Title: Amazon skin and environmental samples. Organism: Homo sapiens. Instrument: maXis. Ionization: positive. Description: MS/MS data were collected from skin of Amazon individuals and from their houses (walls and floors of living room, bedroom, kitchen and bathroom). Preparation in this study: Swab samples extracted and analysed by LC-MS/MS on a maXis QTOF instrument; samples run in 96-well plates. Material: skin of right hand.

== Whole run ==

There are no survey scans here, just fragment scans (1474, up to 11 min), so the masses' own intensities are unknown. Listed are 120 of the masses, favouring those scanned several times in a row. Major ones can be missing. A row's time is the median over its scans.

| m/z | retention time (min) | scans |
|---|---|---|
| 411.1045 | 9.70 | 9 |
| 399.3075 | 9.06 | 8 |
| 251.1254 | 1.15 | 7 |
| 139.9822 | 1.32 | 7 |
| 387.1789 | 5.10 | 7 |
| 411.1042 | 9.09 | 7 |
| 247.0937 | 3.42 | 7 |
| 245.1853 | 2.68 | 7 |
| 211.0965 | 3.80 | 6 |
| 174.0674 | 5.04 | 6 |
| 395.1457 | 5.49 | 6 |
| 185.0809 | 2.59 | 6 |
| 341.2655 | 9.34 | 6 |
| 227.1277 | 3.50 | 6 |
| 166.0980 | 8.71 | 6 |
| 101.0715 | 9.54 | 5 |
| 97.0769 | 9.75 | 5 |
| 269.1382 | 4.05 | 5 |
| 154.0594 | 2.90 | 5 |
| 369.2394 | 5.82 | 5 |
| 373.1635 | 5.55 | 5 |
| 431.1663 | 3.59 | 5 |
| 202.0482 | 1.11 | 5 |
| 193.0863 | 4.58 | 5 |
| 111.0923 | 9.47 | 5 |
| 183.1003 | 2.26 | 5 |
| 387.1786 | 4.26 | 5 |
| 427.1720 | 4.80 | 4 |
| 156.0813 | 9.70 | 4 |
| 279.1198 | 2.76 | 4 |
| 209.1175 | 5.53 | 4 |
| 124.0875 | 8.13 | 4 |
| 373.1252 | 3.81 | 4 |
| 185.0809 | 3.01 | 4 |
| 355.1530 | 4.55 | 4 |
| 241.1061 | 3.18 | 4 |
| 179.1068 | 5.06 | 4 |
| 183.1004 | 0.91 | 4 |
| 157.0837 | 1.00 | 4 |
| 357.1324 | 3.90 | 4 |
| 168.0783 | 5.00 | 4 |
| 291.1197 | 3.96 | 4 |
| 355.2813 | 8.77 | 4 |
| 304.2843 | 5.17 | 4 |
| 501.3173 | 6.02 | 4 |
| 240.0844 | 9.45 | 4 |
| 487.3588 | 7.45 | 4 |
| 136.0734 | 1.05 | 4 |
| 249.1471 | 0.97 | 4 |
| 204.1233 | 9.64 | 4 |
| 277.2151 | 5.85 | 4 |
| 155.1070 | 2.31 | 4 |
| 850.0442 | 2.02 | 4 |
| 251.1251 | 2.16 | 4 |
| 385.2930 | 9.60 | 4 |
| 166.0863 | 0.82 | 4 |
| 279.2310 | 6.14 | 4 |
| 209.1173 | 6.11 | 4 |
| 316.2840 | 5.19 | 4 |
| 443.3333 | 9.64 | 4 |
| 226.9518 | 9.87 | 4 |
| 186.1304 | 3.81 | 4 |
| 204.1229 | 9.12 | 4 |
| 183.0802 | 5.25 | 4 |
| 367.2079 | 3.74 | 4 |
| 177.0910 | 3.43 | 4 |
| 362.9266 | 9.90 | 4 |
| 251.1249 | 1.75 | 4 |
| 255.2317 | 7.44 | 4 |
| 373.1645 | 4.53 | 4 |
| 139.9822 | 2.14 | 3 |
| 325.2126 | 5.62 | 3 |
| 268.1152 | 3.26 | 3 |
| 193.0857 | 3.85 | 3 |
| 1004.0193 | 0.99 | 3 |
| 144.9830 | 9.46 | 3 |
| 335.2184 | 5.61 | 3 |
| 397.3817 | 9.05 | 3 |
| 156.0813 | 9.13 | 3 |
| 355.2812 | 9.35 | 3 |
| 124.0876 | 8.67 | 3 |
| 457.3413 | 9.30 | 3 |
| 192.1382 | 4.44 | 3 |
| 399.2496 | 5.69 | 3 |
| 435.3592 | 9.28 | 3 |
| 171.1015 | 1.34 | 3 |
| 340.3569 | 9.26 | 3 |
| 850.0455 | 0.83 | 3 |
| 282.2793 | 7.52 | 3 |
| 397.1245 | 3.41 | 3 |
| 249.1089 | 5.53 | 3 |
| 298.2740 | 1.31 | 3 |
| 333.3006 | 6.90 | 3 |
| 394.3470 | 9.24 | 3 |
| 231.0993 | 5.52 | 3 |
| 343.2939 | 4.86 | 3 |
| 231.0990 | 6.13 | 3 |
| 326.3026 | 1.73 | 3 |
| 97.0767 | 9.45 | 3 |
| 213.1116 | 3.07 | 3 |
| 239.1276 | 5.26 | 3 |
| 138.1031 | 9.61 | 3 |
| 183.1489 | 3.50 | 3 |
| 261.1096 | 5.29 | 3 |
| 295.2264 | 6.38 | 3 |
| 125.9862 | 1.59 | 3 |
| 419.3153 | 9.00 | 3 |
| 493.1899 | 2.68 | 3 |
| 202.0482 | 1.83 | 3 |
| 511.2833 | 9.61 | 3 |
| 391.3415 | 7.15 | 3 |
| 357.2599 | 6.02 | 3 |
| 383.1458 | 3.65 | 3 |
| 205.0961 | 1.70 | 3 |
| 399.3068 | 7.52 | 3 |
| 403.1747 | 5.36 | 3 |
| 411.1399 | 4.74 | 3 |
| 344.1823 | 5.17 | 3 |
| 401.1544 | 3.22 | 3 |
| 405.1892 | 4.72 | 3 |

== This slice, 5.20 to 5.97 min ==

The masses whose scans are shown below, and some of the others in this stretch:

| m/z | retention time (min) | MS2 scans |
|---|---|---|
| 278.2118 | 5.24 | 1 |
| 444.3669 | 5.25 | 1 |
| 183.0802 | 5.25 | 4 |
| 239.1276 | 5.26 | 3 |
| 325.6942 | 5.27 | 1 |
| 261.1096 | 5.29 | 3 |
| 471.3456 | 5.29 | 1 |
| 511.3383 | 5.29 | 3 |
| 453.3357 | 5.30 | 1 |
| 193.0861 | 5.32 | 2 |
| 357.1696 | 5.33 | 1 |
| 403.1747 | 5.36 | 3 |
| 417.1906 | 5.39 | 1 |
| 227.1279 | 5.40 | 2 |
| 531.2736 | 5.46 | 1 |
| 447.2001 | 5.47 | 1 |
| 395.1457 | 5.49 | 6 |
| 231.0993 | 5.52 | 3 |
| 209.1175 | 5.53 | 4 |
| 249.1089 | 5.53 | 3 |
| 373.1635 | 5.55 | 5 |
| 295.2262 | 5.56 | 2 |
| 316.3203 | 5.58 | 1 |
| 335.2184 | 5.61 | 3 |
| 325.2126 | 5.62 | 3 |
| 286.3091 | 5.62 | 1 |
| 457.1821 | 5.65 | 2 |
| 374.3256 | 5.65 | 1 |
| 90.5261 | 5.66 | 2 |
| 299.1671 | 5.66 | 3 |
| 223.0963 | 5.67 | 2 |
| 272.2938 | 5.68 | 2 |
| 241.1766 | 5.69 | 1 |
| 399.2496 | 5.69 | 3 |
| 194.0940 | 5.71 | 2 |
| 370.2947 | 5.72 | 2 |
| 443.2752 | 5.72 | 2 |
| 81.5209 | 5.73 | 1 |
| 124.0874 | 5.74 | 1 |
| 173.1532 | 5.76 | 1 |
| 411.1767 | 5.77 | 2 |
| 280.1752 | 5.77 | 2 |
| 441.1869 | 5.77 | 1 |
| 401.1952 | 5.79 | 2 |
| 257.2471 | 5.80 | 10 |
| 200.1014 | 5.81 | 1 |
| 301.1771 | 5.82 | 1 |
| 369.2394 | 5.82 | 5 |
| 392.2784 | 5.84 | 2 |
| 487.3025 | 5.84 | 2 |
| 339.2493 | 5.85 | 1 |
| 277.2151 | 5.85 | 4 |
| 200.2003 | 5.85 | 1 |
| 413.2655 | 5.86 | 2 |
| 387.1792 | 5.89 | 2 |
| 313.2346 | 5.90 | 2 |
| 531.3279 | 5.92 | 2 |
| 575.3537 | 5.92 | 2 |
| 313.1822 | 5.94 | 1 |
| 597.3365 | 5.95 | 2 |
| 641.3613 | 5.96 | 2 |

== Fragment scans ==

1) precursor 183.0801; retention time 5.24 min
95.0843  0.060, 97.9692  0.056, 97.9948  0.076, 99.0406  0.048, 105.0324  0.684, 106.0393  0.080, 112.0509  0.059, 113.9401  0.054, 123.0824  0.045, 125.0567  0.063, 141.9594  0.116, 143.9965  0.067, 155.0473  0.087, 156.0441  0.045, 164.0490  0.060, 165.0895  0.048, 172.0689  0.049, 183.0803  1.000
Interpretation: Composition C13H11O+; not identified further. A better scan would help confirm this.

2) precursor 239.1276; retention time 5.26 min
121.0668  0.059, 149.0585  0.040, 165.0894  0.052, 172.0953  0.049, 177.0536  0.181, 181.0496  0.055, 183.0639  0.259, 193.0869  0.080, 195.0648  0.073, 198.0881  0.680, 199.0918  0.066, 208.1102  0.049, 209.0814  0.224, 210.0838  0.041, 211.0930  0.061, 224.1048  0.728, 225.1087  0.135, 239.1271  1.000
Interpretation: C13H19O4+; most likely C13H18O4 as [M+H]+. No structure assigned. Class: Phenol ethers.
Chance of each structure for C13H18O4 [M+H]+: Allyltetramethoxybenzene, C=CCc1cc(OC)c(OC)c(OC)c1OC: 37% | something else: 63%
Peak formulas, by exact mass: 177.0536 C10H9O3+ | 181.0496 C9H9O4+ (C4H10 lost) | 193.0869 C11H13O3+ (C2H6O lost) | 195.0648 C10H11O4+ (C3H8 lost) | 198.0881 C10H14O4+• | 209.0814 C11H13O4+ (C2H6 lost) | 224.1048 C12H16O4+• | 239.1271 C13H19O4+ precursor

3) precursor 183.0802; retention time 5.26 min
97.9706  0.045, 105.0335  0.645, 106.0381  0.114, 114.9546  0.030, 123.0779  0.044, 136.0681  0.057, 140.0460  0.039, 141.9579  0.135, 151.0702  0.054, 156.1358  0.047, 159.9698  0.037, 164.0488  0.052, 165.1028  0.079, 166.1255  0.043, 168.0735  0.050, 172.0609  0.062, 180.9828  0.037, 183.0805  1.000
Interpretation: [M+H]+ of C13H10O; a weak lead is Benzophenone, O=C(c1ccccc1)c1ccccc1 or something close to it. Class: Benzene and substituted derivatives.
Chance of each structure for C13H10O [M+H]+: Benzophenone, O=C(c1ccccc1)c1ccccc1: 44% | Atractylodin, CC=CC#CC#CC=Cc1ccco1: 4% | something else: 52%
Peak formulas, by exact mass: 105.0335 C7H5O+ (C6H6 lost) | 183.0805 C13H11O+ precursor

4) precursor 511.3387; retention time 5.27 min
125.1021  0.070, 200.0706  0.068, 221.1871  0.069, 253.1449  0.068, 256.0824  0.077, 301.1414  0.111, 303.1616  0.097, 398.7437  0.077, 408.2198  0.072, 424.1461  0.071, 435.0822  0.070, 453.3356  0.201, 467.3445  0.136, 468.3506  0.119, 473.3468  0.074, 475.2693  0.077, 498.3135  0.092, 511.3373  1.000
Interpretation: Tentative composition C30H48NaO5+. Another ion of the same compound would help confirm this.

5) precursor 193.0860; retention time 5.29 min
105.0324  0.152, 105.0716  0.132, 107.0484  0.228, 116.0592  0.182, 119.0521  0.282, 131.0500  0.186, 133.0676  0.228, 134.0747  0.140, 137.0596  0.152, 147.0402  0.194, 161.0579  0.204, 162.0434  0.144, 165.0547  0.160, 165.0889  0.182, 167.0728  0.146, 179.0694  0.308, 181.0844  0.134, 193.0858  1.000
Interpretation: Composition C11H13O3+; not identified further.

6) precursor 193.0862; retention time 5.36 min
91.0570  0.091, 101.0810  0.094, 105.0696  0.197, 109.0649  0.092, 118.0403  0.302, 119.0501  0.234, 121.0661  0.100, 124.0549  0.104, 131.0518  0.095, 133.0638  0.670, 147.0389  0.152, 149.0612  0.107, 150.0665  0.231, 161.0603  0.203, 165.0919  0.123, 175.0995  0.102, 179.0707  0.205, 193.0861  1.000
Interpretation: Composition C11H13O3+; not identified further.
Peak formulas, by exact mass: 105.0696 C8H9+ (C3H4O3 lost) | 109.0649 C7H9O+ (C4H4O2 lost) | 118.0403 C8H6O+• | 119.0501 C8H7O+ (C3H6O2 lost) | 133.0638 C9H9O+ (C2H4O2 lost) | 161.0603 C10H9O2+ (CH4O lost) | 165.0919 C10H13O2+ (CO lost) | 179.0707 C10H11O3+ (CH2 lost) | 193.0861 C11H13O3+ precursor

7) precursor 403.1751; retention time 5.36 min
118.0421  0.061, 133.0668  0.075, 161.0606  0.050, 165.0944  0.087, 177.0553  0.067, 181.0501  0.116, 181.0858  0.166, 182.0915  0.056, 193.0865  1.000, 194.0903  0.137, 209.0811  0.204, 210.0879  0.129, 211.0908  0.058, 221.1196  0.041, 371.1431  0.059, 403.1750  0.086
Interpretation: Composition C22H27O7+; not identified further.
Peak formulas, by exact mass: 161.0606 C10H9O2+ | 177.0553 C10H9O3+ | 181.0501 C9H9O4+ | 181.0858 C10H13O3+ | 193.0865 C11H13O3+ | 209.0811 C11H13O4+ | 210.0879 C11H14O4+• | 403.1750 C22H27O7+ precursor

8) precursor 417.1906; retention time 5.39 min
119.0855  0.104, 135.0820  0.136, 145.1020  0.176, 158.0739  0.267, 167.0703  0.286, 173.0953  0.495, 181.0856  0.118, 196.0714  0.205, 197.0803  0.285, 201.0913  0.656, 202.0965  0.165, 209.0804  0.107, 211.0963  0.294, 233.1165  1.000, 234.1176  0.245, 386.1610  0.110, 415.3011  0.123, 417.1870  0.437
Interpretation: C23H29O7+; most likely C23H28O7 as [M+H]+. No structure assigned.
Peak formulas, by exact mass: 119.0855 C9H11+ | 145.1020 C11H13+ | 167.0703 C9H11O3+ | 173.0953 C12H13O+ | 181.0856 C10H13O3+ | 197.0803 C10H13O4+ | 201.0913 C13H13O2+ | 209.0804 C11H13O4+ | 211.0963 C11H15O4+ | 233.1165 C14H17O3+ | 417.1870 C23H29O7+ precursor

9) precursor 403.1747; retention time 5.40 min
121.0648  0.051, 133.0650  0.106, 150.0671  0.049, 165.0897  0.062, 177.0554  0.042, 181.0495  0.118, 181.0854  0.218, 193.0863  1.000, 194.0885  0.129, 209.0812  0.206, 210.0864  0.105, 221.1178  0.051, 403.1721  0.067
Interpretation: Composition C22H27O7+; not identified further.
Peak formulas, by exact mass: 121.0648 C8H9O+ | 133.0650 C9H9O+ | 177.0554 C10H9O3+ | 181.0495 C9H9O4+ | 181.0854 C10H13O3+ | 193.0863 C11H13O3+ | 209.0812 C11H13O4+ | 221.1178 C13H17O3+ | 403.1721 C22H27O7+ precursor

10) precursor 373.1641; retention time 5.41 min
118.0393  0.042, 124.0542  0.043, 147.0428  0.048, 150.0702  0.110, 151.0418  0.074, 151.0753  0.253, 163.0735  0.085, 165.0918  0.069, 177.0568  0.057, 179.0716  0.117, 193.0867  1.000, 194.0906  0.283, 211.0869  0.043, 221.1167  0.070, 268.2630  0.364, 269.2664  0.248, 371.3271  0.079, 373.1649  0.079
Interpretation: C21H25O6+; most likely C21H24O6 as [M+H]+. No structure assigned.
Chance of each structure for C21H24O6 [M+H]+: C=CCc1cc(OC)c(OC(C)C(O)c2ccc3c(c2)OCO3)c(OC)c1: 29% | CC=Cc1cc(OC)c(OC(C)C(O)c2ccc3c(c2)OCO3)c(OC)c1: 3% | something else: 68%
Peak formulas, by exact mass: 151.0753 C9H11O2+ | 165.0918 C10H13O2+ | 193.0867 C11H13O3+ | 221.1167 C13H17O3+ | 373.1649 C21H25O6+ precursor

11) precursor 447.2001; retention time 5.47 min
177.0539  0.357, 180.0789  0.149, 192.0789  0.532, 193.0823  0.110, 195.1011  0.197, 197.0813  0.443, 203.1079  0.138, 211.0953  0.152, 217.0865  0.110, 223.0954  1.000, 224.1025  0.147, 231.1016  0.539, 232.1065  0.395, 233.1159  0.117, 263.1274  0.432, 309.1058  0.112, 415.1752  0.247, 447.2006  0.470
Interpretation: Mass differences fit CH4O to 415.1752. No confident formula. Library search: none.

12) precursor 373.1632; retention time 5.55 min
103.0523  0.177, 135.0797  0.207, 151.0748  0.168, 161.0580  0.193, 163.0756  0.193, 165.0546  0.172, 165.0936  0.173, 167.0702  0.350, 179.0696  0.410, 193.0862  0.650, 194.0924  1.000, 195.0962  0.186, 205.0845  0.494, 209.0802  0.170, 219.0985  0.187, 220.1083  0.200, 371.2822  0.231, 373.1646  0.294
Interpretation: Composition C21H25O6+; not identified further. A better scan would help confirm this.

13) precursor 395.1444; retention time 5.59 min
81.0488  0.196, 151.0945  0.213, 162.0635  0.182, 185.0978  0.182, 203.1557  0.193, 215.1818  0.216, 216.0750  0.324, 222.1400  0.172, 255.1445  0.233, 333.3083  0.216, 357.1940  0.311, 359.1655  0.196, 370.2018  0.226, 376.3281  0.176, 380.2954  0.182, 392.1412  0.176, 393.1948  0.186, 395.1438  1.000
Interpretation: Appears at about the same time as scan 10, and the two masses fit one molecule, C21H24O6, as [M+H]+ there and [M+Na]+ here. So this ion is probably C21H24NaO6+.

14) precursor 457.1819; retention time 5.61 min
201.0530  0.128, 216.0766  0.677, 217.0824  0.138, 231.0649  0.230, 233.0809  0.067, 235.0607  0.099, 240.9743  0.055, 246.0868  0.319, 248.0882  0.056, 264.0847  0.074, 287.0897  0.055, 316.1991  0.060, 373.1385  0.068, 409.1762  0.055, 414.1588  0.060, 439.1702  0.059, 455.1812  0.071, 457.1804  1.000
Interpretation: No confident formula. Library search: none.

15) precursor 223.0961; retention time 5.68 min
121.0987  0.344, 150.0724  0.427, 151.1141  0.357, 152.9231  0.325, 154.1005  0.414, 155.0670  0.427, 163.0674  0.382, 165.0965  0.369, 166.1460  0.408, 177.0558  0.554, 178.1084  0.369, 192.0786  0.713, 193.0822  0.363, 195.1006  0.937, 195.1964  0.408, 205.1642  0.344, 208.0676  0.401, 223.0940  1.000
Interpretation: Mass differences fit CO to 195.1006. Tentative formulas, best first: C12H15O4+ 0.09. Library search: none.

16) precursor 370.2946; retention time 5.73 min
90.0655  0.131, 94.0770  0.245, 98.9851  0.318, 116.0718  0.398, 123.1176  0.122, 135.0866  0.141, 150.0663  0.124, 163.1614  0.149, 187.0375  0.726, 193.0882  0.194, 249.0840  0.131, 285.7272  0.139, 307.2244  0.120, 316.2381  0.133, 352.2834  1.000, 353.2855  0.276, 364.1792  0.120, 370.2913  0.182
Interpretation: Tentative composition C21H40NO4+.

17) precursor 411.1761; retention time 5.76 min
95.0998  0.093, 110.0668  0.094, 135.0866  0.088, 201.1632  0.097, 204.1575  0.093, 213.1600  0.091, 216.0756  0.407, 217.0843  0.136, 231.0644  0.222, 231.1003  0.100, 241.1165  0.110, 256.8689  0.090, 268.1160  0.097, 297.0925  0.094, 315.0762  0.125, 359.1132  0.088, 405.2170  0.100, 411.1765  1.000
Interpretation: Tentative composition C22H28NaO6+. A better scan would help confirm this.

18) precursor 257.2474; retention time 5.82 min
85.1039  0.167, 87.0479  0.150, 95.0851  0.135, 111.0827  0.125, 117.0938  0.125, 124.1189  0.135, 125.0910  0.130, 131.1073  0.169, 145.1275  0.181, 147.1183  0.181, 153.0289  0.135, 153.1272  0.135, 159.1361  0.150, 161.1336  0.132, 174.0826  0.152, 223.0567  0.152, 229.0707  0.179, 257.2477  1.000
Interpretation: Tentative composition C16H33O2+. Some main peaks are unassigned, so the spectrum may be mixed.

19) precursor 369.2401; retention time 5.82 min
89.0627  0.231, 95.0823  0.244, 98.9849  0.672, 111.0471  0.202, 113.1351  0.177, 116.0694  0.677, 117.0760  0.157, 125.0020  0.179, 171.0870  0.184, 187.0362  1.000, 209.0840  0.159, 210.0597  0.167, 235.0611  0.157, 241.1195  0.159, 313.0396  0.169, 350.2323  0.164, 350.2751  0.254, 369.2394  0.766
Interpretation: Tentative composition C17H38O6P+.

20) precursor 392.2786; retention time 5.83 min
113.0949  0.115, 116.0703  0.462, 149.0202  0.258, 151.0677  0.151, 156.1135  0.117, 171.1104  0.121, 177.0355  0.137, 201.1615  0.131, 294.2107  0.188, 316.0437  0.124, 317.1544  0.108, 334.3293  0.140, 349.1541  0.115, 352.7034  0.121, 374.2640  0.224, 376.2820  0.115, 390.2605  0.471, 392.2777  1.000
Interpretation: Low-mass fragments fit 116.0703 C5H10NO2+. No confident formula. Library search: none.

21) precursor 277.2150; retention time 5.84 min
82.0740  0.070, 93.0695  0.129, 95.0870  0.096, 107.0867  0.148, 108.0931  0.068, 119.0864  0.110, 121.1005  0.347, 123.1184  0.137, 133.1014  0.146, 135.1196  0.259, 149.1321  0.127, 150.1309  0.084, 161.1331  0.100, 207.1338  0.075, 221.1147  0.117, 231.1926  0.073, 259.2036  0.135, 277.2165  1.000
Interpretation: Tentative composition C18H29O2+.

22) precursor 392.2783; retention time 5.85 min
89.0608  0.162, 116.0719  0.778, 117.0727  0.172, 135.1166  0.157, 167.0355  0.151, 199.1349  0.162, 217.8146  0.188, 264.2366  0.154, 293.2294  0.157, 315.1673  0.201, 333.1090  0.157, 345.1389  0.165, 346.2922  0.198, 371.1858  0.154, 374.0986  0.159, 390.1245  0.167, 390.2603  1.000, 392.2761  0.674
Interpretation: Low-mass fragments fit 135.1166 C10H15+, 89.0608 C4H9O2+. No confident formula. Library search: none.

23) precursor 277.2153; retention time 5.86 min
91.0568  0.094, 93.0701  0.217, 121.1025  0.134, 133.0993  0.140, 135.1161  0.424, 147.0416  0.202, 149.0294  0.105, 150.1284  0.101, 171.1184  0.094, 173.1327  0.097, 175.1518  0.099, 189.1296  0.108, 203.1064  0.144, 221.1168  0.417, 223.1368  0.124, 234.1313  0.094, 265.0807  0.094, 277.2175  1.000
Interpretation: Tentative composition C18H29O2+.

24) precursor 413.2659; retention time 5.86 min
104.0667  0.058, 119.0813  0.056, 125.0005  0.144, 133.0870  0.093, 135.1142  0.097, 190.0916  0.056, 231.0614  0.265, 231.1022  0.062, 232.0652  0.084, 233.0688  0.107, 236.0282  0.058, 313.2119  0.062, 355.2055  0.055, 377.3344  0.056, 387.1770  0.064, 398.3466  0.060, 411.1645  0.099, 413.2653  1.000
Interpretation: Composition C19H42O7P+; not identified further. A better scan would help confirm this.

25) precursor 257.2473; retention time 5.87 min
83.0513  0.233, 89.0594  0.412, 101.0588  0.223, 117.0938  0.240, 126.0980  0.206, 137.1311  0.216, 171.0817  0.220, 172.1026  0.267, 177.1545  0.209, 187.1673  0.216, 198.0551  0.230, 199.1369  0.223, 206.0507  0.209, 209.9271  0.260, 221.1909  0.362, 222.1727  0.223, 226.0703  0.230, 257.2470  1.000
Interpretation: Tentative composition C16H33O2+. Some main peaks are unassigned, so the spectrum may be mixed.

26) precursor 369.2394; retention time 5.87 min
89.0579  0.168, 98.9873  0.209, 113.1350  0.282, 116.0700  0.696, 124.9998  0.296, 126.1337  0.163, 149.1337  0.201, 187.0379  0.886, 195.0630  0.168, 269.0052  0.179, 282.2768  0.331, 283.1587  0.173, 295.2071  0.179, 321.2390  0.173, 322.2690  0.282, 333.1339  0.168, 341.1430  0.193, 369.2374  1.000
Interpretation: Low-mass fragments fit 116.0700 C5H10NO2+. No confident formula. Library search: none.

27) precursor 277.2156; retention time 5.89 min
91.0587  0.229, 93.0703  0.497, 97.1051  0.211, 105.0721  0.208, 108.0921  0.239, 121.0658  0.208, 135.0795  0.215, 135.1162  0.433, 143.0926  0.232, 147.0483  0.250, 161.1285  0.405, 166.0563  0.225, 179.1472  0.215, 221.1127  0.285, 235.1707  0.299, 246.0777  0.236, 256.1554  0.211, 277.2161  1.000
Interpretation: Tentative composition C18H29O2+. Some main peaks are unassigned, so the spectrum may be mixed.

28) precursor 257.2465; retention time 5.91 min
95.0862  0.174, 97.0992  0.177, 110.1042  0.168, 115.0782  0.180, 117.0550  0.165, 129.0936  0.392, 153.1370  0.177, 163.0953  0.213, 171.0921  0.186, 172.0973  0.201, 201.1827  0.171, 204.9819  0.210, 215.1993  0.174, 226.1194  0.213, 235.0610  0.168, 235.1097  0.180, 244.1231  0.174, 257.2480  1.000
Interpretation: Tentative composition C16H33O2+. A better scan would help confirm this. Some main peaks are unassigned, so the spectrum may be mixed.

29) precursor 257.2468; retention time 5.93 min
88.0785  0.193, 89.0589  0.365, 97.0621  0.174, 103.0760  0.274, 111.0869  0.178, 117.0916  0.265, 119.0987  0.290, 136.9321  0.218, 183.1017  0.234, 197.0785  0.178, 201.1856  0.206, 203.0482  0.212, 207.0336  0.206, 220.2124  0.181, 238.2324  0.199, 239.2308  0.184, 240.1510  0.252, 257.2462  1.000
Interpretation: Tentative composition C16H33O2+. Some main peaks are unassigned, so the spectrum may be mixed.

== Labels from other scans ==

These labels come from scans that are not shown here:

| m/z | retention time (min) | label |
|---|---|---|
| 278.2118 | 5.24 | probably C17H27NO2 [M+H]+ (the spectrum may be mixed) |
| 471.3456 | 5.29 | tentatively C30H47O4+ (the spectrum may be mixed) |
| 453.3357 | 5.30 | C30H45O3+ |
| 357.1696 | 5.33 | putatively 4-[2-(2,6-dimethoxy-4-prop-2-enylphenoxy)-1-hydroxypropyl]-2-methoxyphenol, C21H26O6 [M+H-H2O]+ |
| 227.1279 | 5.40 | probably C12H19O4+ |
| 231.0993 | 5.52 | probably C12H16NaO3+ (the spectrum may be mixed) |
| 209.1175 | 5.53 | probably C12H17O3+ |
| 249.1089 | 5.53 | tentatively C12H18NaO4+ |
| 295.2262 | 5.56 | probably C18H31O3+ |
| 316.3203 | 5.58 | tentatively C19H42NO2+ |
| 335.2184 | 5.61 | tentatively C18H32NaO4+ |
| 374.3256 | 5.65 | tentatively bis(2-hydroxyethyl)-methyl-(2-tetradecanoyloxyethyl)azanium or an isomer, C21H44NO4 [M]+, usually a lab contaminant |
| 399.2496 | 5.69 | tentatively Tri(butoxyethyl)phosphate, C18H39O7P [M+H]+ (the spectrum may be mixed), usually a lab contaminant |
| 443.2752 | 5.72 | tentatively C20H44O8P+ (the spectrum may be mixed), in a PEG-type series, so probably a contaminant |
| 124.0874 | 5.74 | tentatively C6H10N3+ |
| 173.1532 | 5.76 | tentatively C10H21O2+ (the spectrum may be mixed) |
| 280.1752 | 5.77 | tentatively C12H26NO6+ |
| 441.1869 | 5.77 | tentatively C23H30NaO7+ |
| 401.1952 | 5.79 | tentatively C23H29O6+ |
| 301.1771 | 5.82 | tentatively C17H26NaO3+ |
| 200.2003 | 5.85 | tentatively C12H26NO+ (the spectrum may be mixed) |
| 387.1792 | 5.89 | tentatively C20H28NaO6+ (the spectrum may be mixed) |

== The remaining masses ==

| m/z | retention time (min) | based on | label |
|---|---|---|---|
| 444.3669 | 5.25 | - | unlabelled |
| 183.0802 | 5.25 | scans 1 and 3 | tentatively Benzophenone or an isomer, C13H10O [M+H]+, usually a lab contaminant |
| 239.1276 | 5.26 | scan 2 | probably C13H18O4 [M+H]+ |
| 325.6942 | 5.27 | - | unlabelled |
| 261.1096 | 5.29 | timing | probably [M+Na]+ of the molecule that gives 239.1276 (C13H18O4) |
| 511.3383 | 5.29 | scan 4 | tentatively C30H48NaO5+ |
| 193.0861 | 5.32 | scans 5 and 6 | probably C11H13O3+ |
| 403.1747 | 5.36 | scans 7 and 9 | C22H27O7+ |
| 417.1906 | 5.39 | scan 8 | probably C23H28O7 [M+H]+ |
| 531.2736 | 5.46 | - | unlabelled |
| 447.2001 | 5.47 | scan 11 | unlabelled |
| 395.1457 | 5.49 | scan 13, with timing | probably [M+Na]+ of the molecule that gives 373.1635 (C21H24O6) |
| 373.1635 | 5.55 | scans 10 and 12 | probably C21H24O6 [M+H]+ |
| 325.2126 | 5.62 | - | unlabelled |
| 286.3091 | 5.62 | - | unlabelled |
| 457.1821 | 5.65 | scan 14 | unlabelled |
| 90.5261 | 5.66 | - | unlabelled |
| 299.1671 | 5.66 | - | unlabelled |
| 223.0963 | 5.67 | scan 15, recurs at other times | unlabelled (perhaps background, or a peak's tail) |
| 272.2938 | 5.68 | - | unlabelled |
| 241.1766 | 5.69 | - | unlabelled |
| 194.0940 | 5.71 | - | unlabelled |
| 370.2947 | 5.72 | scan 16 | tentatively C21H40NO4+ |
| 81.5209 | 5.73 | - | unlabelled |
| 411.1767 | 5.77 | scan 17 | tentatively C22H28NaO6+ |
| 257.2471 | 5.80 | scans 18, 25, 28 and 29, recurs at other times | tentatively C16H33O2+ (the spectrum may be mixed) (perhaps background, or a peak's tail) |
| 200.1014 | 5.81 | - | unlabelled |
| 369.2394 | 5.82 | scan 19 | tentatively C17H38O6P+ |
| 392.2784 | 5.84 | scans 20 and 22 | unlabelled |
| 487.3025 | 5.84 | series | probably a PEG-type polymer or detergent, in a series with steps of C2H4O |
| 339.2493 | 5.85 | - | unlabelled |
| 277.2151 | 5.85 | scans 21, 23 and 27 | tentatively C18H29O2+ |
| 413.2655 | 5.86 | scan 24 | probably C19H42O7P+ |
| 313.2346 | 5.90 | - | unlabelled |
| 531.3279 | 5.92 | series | probably a PEG-type polymer or detergent, in a series with steps of C2H4O |
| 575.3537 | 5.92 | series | probably a PEG-type polymer or detergent, in a series with steps of C2H4O |
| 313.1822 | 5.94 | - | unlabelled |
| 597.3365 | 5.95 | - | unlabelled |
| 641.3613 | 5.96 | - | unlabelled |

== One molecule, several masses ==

- At 5.26 min, 2 masses probably come from one molecule, C13H18O4: 239.1276 [M+H]+ and 261.1096 [M+Na]+.
- At 5.55 min, 2 masses probably come from one molecule, C21H24O6: 373.1635 [M+H]+ and 395.1457 [M+Na]+.